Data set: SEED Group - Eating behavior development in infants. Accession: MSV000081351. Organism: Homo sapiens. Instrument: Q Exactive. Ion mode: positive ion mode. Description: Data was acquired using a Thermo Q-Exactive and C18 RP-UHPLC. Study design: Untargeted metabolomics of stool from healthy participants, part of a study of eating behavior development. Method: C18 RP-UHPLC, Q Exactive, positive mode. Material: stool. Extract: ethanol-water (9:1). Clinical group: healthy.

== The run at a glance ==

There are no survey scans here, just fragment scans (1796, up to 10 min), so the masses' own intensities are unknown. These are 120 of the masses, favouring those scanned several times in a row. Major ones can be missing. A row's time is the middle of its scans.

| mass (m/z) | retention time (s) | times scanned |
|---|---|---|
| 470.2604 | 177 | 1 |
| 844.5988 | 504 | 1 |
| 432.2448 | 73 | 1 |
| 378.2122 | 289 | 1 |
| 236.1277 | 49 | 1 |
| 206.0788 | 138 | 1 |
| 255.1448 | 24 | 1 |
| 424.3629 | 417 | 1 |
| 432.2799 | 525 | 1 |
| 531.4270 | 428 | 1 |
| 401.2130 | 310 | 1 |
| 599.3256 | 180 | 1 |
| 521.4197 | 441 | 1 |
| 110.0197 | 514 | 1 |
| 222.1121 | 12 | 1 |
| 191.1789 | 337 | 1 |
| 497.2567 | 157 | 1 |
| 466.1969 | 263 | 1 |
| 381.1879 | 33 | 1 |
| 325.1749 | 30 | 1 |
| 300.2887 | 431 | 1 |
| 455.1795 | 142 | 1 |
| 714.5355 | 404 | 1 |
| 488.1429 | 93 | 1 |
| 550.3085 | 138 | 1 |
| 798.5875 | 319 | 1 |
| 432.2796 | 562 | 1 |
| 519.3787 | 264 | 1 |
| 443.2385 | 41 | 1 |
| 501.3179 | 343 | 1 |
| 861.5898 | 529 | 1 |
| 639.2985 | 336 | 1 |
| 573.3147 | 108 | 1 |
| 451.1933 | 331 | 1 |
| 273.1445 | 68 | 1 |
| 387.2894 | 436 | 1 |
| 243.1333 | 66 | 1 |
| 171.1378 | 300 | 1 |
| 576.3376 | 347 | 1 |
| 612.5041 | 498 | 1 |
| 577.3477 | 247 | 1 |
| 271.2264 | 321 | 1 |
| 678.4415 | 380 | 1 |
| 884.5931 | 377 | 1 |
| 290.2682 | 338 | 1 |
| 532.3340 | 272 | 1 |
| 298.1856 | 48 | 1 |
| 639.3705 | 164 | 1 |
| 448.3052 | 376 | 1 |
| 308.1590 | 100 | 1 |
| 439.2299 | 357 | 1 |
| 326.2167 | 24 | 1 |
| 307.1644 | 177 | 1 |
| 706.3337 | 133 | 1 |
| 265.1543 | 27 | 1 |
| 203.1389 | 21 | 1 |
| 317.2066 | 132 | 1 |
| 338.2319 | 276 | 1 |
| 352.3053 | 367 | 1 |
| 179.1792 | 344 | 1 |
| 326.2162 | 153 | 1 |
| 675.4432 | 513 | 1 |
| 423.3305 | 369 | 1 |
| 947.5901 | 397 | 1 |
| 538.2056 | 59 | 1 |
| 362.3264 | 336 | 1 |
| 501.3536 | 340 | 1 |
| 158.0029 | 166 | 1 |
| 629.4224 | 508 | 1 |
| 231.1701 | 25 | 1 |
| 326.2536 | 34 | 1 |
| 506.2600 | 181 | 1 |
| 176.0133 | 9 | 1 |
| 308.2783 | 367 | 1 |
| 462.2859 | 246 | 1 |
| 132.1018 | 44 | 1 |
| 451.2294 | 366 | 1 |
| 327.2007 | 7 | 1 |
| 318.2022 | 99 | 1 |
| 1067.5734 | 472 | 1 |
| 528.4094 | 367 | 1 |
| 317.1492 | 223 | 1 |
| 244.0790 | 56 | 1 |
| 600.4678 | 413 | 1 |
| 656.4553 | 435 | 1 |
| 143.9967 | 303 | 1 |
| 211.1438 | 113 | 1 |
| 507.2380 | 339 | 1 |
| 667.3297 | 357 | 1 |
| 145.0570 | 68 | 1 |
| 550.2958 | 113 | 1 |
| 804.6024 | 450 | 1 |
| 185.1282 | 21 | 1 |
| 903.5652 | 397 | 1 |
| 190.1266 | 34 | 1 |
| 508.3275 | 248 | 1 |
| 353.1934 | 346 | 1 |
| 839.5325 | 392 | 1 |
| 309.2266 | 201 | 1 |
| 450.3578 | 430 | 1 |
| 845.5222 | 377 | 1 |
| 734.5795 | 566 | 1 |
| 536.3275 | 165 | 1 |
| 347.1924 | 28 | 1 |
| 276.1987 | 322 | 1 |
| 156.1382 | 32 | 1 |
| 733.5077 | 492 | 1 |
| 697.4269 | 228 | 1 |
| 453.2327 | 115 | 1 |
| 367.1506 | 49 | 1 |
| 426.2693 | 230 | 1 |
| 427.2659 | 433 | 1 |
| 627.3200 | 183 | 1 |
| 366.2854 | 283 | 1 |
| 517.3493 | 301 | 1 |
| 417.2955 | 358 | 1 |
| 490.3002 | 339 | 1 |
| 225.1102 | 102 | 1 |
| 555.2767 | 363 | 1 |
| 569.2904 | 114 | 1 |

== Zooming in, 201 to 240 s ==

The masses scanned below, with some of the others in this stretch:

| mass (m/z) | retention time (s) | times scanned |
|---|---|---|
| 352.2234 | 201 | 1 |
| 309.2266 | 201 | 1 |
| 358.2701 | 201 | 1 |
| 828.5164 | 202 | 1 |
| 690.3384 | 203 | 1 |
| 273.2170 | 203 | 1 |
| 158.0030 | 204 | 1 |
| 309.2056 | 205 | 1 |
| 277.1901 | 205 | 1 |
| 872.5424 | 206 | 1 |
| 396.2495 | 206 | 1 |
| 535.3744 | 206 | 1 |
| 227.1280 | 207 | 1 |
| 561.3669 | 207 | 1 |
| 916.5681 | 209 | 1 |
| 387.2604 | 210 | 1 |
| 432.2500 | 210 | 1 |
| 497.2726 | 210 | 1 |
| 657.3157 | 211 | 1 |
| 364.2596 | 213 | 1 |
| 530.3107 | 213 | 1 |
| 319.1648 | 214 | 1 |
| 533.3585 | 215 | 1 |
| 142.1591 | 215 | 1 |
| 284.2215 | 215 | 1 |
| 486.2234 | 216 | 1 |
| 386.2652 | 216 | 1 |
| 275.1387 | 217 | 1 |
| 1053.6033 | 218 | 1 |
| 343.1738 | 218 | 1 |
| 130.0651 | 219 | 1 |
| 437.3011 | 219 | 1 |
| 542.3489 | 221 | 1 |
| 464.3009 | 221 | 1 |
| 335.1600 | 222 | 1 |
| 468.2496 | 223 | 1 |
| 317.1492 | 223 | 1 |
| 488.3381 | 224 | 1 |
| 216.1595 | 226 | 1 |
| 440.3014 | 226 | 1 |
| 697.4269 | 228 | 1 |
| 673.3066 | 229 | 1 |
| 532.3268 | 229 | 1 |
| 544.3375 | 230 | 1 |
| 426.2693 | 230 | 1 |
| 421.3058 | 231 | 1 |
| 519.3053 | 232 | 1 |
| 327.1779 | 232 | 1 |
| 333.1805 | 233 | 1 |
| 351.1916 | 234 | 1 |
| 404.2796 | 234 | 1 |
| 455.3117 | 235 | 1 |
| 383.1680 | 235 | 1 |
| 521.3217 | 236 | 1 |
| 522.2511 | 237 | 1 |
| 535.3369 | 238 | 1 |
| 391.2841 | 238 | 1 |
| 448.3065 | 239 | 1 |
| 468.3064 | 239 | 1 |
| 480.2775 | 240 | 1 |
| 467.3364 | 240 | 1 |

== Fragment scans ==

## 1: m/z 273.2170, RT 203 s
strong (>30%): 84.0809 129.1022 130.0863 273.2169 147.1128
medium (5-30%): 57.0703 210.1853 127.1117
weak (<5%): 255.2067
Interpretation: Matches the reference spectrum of Lys-C8:0. Formula C14H28N2O3, ion [M+H]+, structure N(C(=O)CCCCCCC)C(CCCCN)C(=O)O.
Peak formulas, by exact mass: 57.0703 C4H9+; 84.0809 C5H10N+; 127.1117 C8H15O+; 129.1022 C6H13N2O+; 130.0863 C6H12NO2+; 147.1128 C6H15N2O2+; 210.1853 C13H24NO+ (CH5NO2 lost); 255.2067 C14H27N2O2+ (H2O lost); 273.2169 C14H29N2O3+ precursor

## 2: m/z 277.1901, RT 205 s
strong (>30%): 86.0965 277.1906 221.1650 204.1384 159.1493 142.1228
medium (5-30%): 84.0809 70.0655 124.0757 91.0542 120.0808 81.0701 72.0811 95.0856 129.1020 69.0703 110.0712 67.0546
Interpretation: Likely formula C16H24N2O2 ([M+H]+, ion C16H25N2O2+).
Structure candidates for C16H24N2O2 [M+H]+, most likely first: CCC(=O)NCCCCCNC(=O)Cc1ccccc1 (in silico), p=0.20; not listed, p=0.80
Peak formulas, by exact mass: 67.0546 C5H7+; 69.0703 C5H9+; 70.0655 C4H8N+; 72.0811 C4H10N+; 81.0701 C6H9+; 84.0809 C5H10N+; 86.0965 C5H12N+; 91.0542 C7H7+; 95.0856 C7H11+; 120.0808 C8H10N+; 124.0757 C7H10NO+; 129.1020 C6H13N2O+; 142.1228 C8H16NO+; 159.1493 C8H19N2O+; 204.1384 C13H18NO+ (C3H7NO lost); 221.1650 C13H21N2O+ (C3H4O lost); 277.1906 C16H25N2O2+ precursor

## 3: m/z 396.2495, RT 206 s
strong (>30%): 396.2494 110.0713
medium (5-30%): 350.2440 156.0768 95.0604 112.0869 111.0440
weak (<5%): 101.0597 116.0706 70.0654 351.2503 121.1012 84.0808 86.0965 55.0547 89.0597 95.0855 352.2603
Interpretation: Likely formula C20H33N3O5 ([M+H]+, ion C20H34N3O5+).
Structure candidates for C20H33N3O5 [M+H]+, most likely first: O=C(O)CCCCCCCCCCCCC(=O)NC(Cc1cnc[nH]1)C(=O)O (in silico), p=0.20; not listed, p=0.80
Peak formulas, by exact mass: 55.0547 C4H7+; 70.0654 C4H8N+; 84.0808 C5H10N+; 86.0965 C5H12N+; 95.0604 C5H7N2+; 95.0855 C7H11+; 101.0597 C5H9O2+; 110.0713 C5H8N3+; 111.0440 C6H7O2+; 112.0869 C5H10N3+; 116.0706 C5H10NO2+; 121.1012 C9H13+; 156.0768 C6H10N3O2+; 350.2440 C19H32N3O3+ (CH2O2 lost); 352.2603 C19H34N3O3+ (CO2 lost); 396.2494 C20H34N3O5+ precursor

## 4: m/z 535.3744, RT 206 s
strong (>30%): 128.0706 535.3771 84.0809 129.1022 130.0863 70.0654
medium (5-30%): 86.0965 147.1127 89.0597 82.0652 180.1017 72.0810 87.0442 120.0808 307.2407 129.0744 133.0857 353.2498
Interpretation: Ion formula probably C30H51N2O6+.
Peak formulas, by exact mass: 70.0654 C4H8N+; 72.0810 C4H10N+; 82.0652 C5H8N+; 84.0809 C5H10N+; 86.0965 C5H12N+; 87.0442 C4H7O2+; 120.0808 C8H10N+; 128.0706 C6H10NO2+; 129.1022 C6H13N2O+; 130.0863 C6H12NO2+; 147.1127 C6H15N2O2+; 180.1017 C10H14NO2+; 535.3771 C30H51N2O6+ precursor

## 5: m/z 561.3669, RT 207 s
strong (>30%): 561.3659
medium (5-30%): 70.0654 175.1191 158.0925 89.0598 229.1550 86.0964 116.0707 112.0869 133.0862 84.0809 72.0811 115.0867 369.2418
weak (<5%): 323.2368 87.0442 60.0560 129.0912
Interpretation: Fragments with one fitting formula: 129.0912 C7H13O2+, 116.0707 C5H10NO2+, 115.0867 C5H11N2O+, 112.0869 C5H10N3+, 89.0598 C4H9O2+, 87.0442 C4H7O2+, 86.0964 C5H12N+, 84.0809 C5H10N+, 72.0811 C4H10N+, 70.0654 C4H8N+. Commonly read as 89.0598 (polyethylene glycol unit), 86.0964 (leucine or isoleucine immonium), 84.0809 (lysine or pipecolate immonium), though other structures fit. Formula candidates: C27H53N4O6S+, score 0.19; C30H49N4O6+, score 0.13. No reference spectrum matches.

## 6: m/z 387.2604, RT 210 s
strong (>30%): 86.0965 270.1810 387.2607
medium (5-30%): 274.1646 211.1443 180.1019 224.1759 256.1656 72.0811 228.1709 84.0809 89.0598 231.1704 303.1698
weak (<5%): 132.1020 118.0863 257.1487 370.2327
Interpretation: Likely formula C18H34N4O5 ([M+H]+, ion C18H35N4O5+).
Peak formulas, by exact mass: 72.0811 C4H10N+; 84.0809 C5H10N+; 86.0965 C5H12N+; 118.0863 C5H12NO2+; 132.1020 C6H14NO2+; 180.1019 C10H14NO2+; 211.1443 C11H19N2O2+; 224.1759 C12H22N3O+; 228.1709 C11H22N3O2+; 231.1704 C11H23N2O3+; 256.1656 C12H22N3O3+; 257.1487 C12H21N2O4+; 270.1810 C13H24N3O3+; 274.1646 C13H24NO5+; 370.2327 C18H32N3O5+ (NH3 lost); 387.2607 C18H35N4O5+ precursor

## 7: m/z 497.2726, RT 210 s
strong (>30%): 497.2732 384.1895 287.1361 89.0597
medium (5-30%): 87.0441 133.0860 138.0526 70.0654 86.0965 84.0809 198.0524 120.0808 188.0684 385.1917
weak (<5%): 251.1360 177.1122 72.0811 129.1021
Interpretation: Likely formula C25H38N4O5 ([M+Na]+, ion C25H38N4NaO5+). Class: Polypeptides.
Structure candidates for C25H38N4O5 [M+Na]+, most likely first: CCC(C)C(NC(=O)C1CCCN1C(=O)C(Cc1ccccc1)NC(=O)C(N)C(C)C)C(=O)O (in silico), p=0.07; CC(C)CC(NC(=O)C1CCCN1C(=O)C(Cc1ccccc1)NC(=O)C(N)C(C)C)C(=O)O (in silico), p=0.06; not listed, p=0.87
Peak formulas, by exact mass: 70.0654 C4H8N+; 72.0811 C4H10N+; 84.0809 C5H10N+; 86.0965 C5H12N+; 87.0441 C4H7O2+; 120.0808 C8H10N+; 129.1021 C6H13N2O+; 138.0526 C5H9NNaO2+; 188.0684 C9H11NNaO2+; 198.0524 C10H9NNaO2+; 384.1895 C19H27N3NaO4+; 497.2732 C25H38N4NaO5+ precursor

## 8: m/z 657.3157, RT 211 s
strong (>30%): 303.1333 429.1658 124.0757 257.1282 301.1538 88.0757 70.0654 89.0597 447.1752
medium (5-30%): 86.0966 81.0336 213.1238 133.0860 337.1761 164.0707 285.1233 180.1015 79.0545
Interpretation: Fragments with one fitting formula: 124.0757 C7H10NO+, 89.0597 C4H9O2+, 88.0757 C4H10NO+, 86.0966 C5H12N+, 81.0336 C5H5O+, 79.0545 C6H7+, 70.0654 C4H8N+. Commonly read as 89.0597 (polyethylene glycol unit), 86.0966 (leucine or isoleucine immonium), 70.0654 (proline immonium), though other structures fit. Formula: undetermined. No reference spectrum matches.

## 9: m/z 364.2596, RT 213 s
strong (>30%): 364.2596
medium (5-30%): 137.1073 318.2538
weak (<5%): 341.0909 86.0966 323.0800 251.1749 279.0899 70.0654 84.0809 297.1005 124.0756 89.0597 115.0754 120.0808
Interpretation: Ion formula probably C20H34N3O3+.
Structure candidates for C20H33N3O3 [M+H]+, most likely first: Cc1nn(C)c(C)c1C(C)C(=O)NC(CCC(=O)O)CC1CCCCC1, p=0.12; not listed, p=0.88
Peak formulas, by exact mass: 70.0654 C4H8N+; 84.0809 C5H10N+; 86.0966 C5H12N+; 115.0754 C6H11O2+; 120.0808 C8H10N+; 124.0756 C7H10NO+; 137.1073 C8H13N2+; 251.1749 C14H23N2O2+; 318.2538 C19H32N3O+ (CH2O2 lost); 364.2596 C20H34N3O3+ precursor

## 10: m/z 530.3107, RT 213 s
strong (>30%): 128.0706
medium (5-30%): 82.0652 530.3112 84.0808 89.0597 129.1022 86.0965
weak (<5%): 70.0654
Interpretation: Fragments with one fitting formula: 129.1022 C6H13N2O+, 128.0706 C6H10NO2+, 89.0597 C4H9O2+, 86.0965 C5H12N+, 84.0808 C5H10N+, 82.0652 C5H8N+. Formula: undetermined. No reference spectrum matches.

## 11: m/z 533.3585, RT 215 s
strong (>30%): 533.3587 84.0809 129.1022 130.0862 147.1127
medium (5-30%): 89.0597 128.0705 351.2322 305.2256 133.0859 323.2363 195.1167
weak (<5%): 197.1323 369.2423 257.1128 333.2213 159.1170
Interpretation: Level 3: related to the [M+H]+ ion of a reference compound, CCCCCCCCCCCCCCC(=O)NC(CCCCN)C(=O)O, with +C9H6O3 (+162.0317 Da). (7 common, 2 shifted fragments) So [M+H]+ of C30H48N2O6. Treat the relationship as a lead only.
Peak formulas, by exact mass: 84.0809 C5H10N+; 129.1022 C6H13N2O+; 130.0862 C6H12NO2+; 147.1127 C6H15N2O2+; 257.1128 C11H17N2O5+; 533.3587 C30H49N2O6+ precursor

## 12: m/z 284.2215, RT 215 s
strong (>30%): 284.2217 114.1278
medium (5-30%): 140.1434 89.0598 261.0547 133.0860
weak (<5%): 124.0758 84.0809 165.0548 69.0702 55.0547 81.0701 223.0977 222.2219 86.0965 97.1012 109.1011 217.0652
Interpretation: Likely formula C16H29NO3 ([M+H]+, ion C16H30NO3+).
Peak formulas, by exact mass: 55.0547 C4H7+; 69.0702 C5H9+; 81.0701 C6H9+; 84.0809 C5H10N+; 86.0965 C5H12N+; 97.1012 C7H13+; 109.1011 C8H13+; 114.1278 C7H16N+; 124.0758 C7H10NO+; 140.1434 C9H18N+; 222.2219 C15H28N+ (CH2O3 lost); 284.2217 C16H30NO3+ precursor

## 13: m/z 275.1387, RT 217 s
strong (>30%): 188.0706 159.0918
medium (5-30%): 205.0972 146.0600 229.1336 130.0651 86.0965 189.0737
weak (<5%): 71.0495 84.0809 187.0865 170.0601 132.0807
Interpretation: Likely formula C15H18N2O3 ([M+H]+, ion C15H19N2O3+).
Structure candidates for C15H18N2O3 [M+H]+, most likely first: 3-(1H-indol-3-yl)-2-(2-methylpropanamido)propanoic acid, CC(C)C(=O)NC(Cc1c[nH]c2ccccc12)C(=O)O, p=0.07; C4:0 N-Acyl Tryptophan, CCCC(=O)NC(Cc1c[nH]c2ccccc12)C(=O)O (in silico), p=0.05; not listed, p=0.88
Peak formulas, by exact mass: 71.0495 C4H7O+; 84.0809 C5H10N+; 86.0965 C5H12N+; 130.0651 C9H8N+; 132.0807 C9H10N+; 146.0600 C9H8NO+; 159.0918 C10H11N2+; 170.0601 C11H8NO+; 187.0865 C11H11N2O+ (C4H8O2 lost); 188.0706 C11H10NO2+ (C4H9NO lost); 205.0972 C11H13N2O2+ (C4H6O lost); 229.1336 C14H17N2O+ (CH2O2 lost)

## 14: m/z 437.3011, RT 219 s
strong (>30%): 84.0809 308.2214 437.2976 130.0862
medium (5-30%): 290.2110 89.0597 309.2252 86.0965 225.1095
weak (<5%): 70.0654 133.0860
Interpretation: Formula candidates: C24H41N2O5+, score 0.67. Assuming C24H41N2O5+: fragments: 308.2214 C18H30NO3+, 290.2110 C18H28NO2+, 130.0862 C6H12NO2+, 86.0965 C5H12N+, 84.0809 C5H10N+, 70.0654 C4H8N+. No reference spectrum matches.

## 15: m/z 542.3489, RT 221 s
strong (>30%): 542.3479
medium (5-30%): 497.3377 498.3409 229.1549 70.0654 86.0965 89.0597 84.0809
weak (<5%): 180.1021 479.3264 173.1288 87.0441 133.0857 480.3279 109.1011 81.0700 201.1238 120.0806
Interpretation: Fragments with one fitting formula: 120.0806 C8H10N+, 109.1011 C8H13+, 89.0597 C4H9O2+, 87.0441 C4H7O2+, 86.0965 C5H12N+, 84.0809 C5H10N+, 81.0700 C6H9+, 70.0654 C4H8N+. Commonly read as 89.0597 (polyethylene glycol unit), 86.0965 (leucine or isoleucine immonium), 84.0809 (lysine or pipecolate immonium), though other structures fit. Formula: undetermined. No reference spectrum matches.

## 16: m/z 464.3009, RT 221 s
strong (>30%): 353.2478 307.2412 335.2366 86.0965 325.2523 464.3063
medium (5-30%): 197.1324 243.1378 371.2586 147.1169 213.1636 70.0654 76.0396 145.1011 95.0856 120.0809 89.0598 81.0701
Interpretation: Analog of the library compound (CC(CCC(=O)OCCN)C1CCC2C3C(O)CC4CC(O)CCC4(C)C3CC(=O)C12C); mass difference +13.9793, +O -H2. 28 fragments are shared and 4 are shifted. That gives C26H41NO6 ([M+H]+). The formula is firmer than the structure.
Peak formulas, by exact mass: 76.0396 C2H6NO2+; 95.0856 C7H11+; 147.1169 C11H15+; 197.1324 C15H17+; 213.1636 C16H21+; 243.1378 C16H19O2+; 307.2412 C23H31+; 325.2523 C23H33O+; 335.2366 C24H31O+; 353.2478 C24H33O2+; 371.2586 C24H35O3+ (C2H7NO3 lost)

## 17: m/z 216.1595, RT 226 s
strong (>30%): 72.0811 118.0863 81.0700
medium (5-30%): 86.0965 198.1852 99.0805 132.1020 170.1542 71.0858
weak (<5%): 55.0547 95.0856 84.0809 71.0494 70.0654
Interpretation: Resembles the [M+H]+ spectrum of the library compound (CCCCCCCCC(=O)NC(CCC)C(=O)O, m/z 258.2064); the precursor differs by -C3H6. (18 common, 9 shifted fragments) Formula C11H21NO3, [M+H]+. Suggests C3H6 fewer (shorter chain). The scaffold is a hypothesis.
Peak formulas, by exact mass: 55.0547 C4H7+; 71.0858 C5H11+; 72.0811 C4H10N+; 81.0700 C6H9+; 86.0965 C5H12N+; 95.0856 C7H11+; 99.0805 C6H11O+; 118.0863 C5H12NO2+ (C6H10O lost); 132.1020 C6H14NO2+ (C5H8O lost); 170.1542 C10H20NO+ (CH2O2 lost)

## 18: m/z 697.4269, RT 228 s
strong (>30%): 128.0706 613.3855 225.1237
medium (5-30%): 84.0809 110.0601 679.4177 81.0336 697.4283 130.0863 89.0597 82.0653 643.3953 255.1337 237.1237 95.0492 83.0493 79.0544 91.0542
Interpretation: Losses from the precursor: H2O to 679.4177, 3 H2O to 643.3953. Fragments with one fitting formula: 130.0863 C6H12NO2+, 128.0706 C6H10NO2+, 110.0601 C6H8NO+, 95.0492 C6H7O+, 91.0542 C7H7+, 89.0597 C4H9O2+, 84.0809 C5H10N+, 83.0493 C5H7O+, 82.0653 C5H8N+, 81.0336 C5H5O+, 79.0544 C6H7+. Commonly read as 84.0809 (lysine or pipecolate immonium), though other structures fit. Formula candidates: C36H61N2O11+, score 0.30. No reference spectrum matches.

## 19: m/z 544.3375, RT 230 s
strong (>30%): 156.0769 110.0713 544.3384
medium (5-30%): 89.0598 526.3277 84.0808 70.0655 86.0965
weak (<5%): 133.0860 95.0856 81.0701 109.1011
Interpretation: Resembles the [M+H]+ spectrum of His-DCA (CC(CCC(=O)NC(Cc1c[nH]cn1)C(=O)O)C1CCC2C3CCC4CC(O)CCC4(C)C3CC(O)C12C, m/z 530.3588); the precursor differs by +O -H2. 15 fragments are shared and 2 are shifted. Formula C30H45N3O6, [M+H]+. Reads as CH2 oxidized to a carbonyl. The scaffold is a hypothesis.
Peak formulas, by exact mass: 81.0701 C6H9+; 95.0856 C7H11+; 109.1011 C8H13+; 110.0713 C5H8N3+; 156.0769 C6H10N3O2+; 544.3384 C30H46N3O6+ precursor

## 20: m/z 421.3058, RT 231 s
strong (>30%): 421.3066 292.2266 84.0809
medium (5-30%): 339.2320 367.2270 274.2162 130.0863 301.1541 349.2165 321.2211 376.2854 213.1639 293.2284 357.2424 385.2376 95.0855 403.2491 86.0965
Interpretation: Ion formula probably C24H41N2O4+.
Peak formulas, by exact mass: 84.0809 C5H10N+; 86.0965 C5H12N+; 95.0855 C7H11+; 130.0863 C6H12NO2+; 213.1639 C16H21+; 274.2162 C18H28NO+; 292.2266 C18H30NO2+; 321.2211 C23H29O+; 339.2320 C23H31O2+; 357.2424 C23H33O3+; 376.2854 C23H38NO3+ (CH3NO lost); 421.3066 C24H41N2O4+ precursor

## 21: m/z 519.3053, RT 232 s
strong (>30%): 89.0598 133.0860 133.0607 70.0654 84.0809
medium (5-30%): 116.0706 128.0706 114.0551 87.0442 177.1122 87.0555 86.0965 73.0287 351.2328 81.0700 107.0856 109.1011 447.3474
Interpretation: Formula candidates: C28H43N2O7+, score 0.75. Top candidate: [M+H]+ of C28H42N2O7. Assuming C28H43N2O7+: assigned product ions: 351.2328 C24H31O2+, 133.0607 C4H9N2O3+, 128.0706 C6H10NO2+, 116.0706 C5H10NO2+, 114.0551 C5H8NO2+, 109.1011 C8H13+, 107.0856 C8H11+, 87.0555 C3H7N2O+, 87.0442 C4H7O2+, 86.0965 C5H12N+, 84.0809 C5H10N+, 81.0700 C6H9+, 73.0287 C3H5O2+, 70.0654 C4H8N+. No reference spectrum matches.

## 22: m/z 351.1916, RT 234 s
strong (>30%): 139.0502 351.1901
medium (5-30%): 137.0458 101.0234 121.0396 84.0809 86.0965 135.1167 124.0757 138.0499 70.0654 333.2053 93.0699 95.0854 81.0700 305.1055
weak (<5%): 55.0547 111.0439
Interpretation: Ion formula probably C19H23N6O+. This spectrum alone may not be enough to confirm it.

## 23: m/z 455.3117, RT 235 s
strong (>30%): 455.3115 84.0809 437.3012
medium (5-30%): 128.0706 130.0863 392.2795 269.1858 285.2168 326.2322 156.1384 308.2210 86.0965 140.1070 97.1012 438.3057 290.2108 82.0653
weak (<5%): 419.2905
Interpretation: Ion formula C24H43N2O6+; adduct and structure open.
Peak formulas, by exact mass: 82.0653 C5H8N+; 84.0809 C5H10N+; 86.0965 C5H12N+; 97.1012 C7H13+; 128.0706 C6H10NO2+; 130.0863 C6H12NO2+; 140.1070 C8H14NO+; 156.1384 C9H18NO+; 269.1858 C14H25N2O3+; 285.2168 C15H29N2O3+; 290.2108 C18H28NO2+; 308.2210 C18H30NO3+; 326.2322 C18H32NO4+; 392.2795 C23H38NO4+ (CH5NO2 lost); 419.2905 C24H39N2O4+ (2 H2O lost); 437.3012 C24H41N2O5+ (H2O lost); 455.3115 C24H43N2O6+ precursor

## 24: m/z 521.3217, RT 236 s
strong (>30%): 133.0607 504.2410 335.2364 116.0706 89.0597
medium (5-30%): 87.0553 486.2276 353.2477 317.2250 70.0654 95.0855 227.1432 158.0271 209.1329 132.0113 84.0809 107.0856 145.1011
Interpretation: Ion formula C28H45N2O7+; adduct and structure open.
Peak formulas, by exact mass: 70.0654 C4H8N+; 84.0809 C5H10N+; 87.0553 C3H7N2O+; 95.0855 C7H11+; 107.0856 C8H11+; 116.0706 C5H10NO2+; 133.0607 C4H9N2O3+; 145.1011 C11H13+; 209.1329 C16H17+; 227.1432 C16H19O+; 353.2477 C24H33O2+

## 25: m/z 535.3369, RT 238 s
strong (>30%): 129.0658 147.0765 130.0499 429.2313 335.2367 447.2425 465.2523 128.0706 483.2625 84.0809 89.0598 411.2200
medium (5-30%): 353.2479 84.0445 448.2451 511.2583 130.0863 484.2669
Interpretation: Ion formula C29H47N2O7+; adduct and structure open. Class: Steroids and steroid derivatives.
Peak formulas, by exact mass: 84.0445 C4H6NO+; 84.0809 C5H10N+; 128.0706 C6H10NO2+; 129.0658 C5H9N2O2+; 130.0499 C5H8NO3+; 130.0863 C6H12NO2+; 147.0765 C5H11N2O3+; 353.2479 C24H33O2+; 448.2451 C25H36O7+•

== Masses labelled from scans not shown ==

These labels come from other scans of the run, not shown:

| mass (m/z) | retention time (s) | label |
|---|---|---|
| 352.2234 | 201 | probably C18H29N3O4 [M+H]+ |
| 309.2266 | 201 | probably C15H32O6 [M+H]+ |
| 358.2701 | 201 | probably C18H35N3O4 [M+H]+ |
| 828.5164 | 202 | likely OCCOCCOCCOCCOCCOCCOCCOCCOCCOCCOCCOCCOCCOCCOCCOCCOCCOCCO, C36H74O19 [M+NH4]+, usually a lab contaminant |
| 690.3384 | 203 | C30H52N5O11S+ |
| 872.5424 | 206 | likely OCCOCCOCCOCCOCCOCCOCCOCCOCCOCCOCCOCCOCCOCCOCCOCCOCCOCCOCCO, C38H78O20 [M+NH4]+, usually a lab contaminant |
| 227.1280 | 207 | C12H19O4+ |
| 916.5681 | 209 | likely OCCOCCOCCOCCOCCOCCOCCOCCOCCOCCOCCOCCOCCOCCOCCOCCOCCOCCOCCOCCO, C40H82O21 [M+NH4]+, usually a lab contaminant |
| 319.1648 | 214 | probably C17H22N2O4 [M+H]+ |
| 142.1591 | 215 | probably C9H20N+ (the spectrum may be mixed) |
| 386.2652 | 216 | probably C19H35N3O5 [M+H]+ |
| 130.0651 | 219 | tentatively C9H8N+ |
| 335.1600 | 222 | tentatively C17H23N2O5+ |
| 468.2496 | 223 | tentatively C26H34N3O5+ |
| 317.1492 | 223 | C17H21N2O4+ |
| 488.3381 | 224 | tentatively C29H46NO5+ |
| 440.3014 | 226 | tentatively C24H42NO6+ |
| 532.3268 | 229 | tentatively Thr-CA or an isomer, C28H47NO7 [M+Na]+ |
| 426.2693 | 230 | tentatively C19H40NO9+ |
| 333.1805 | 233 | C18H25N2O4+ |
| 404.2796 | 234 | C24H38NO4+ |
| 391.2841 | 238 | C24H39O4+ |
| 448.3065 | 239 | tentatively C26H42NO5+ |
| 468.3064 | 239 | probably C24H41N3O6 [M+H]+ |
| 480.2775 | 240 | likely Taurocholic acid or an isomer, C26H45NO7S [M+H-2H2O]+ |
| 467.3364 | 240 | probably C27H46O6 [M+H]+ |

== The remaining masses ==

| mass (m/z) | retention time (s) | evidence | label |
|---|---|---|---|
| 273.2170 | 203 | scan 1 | putatively Lys-C8:0, C14H28N2O3 [M+H]+ |
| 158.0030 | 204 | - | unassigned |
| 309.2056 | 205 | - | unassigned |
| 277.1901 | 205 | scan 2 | probably C16H24N2O2 [M+H]+ |
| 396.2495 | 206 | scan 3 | probably C20H33N3O5 [M+H]+ |
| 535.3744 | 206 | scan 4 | tentatively C30H51N2O6+ |
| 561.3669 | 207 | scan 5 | unassigned |
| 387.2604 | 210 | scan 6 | probably C18H34N4O5 [M+H]+ |
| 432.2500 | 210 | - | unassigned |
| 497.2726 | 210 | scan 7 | probably C25H38N4O5 [M+Na]+ |
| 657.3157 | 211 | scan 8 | unassigned |
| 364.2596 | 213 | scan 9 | tentatively C20H34N3O3+ |
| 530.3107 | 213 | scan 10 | unassigned |
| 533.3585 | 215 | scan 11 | probably C30H48N2O6 [M+H]+ |
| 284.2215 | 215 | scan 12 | probably C16H29NO3 [M+H]+ |
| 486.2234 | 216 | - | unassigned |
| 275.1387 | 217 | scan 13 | probably C15H18N2O3 [M+H]+ |
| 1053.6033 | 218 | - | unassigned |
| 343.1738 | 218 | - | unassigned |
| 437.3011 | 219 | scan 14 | unassigned |
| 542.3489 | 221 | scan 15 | unassigned |
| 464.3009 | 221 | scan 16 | probably C26H41NO6 [M+H]+ |
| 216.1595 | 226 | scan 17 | probably C11H21NO3 [M+H]+ |
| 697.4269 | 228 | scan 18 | unassigned |
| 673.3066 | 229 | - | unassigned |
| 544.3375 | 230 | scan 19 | probably C30H45N3O6 [M+H]+ |
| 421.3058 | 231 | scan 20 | tentatively C24H41N2O4+ |
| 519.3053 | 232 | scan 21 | unassigned |
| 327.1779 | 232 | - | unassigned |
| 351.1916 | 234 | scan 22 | tentatively C19H23N6O+ |
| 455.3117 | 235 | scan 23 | C24H43N2O6+ |
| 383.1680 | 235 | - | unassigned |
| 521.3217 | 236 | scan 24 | C28H45N2O7+ |
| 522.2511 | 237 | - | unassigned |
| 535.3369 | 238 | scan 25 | C29H47N2O7+ |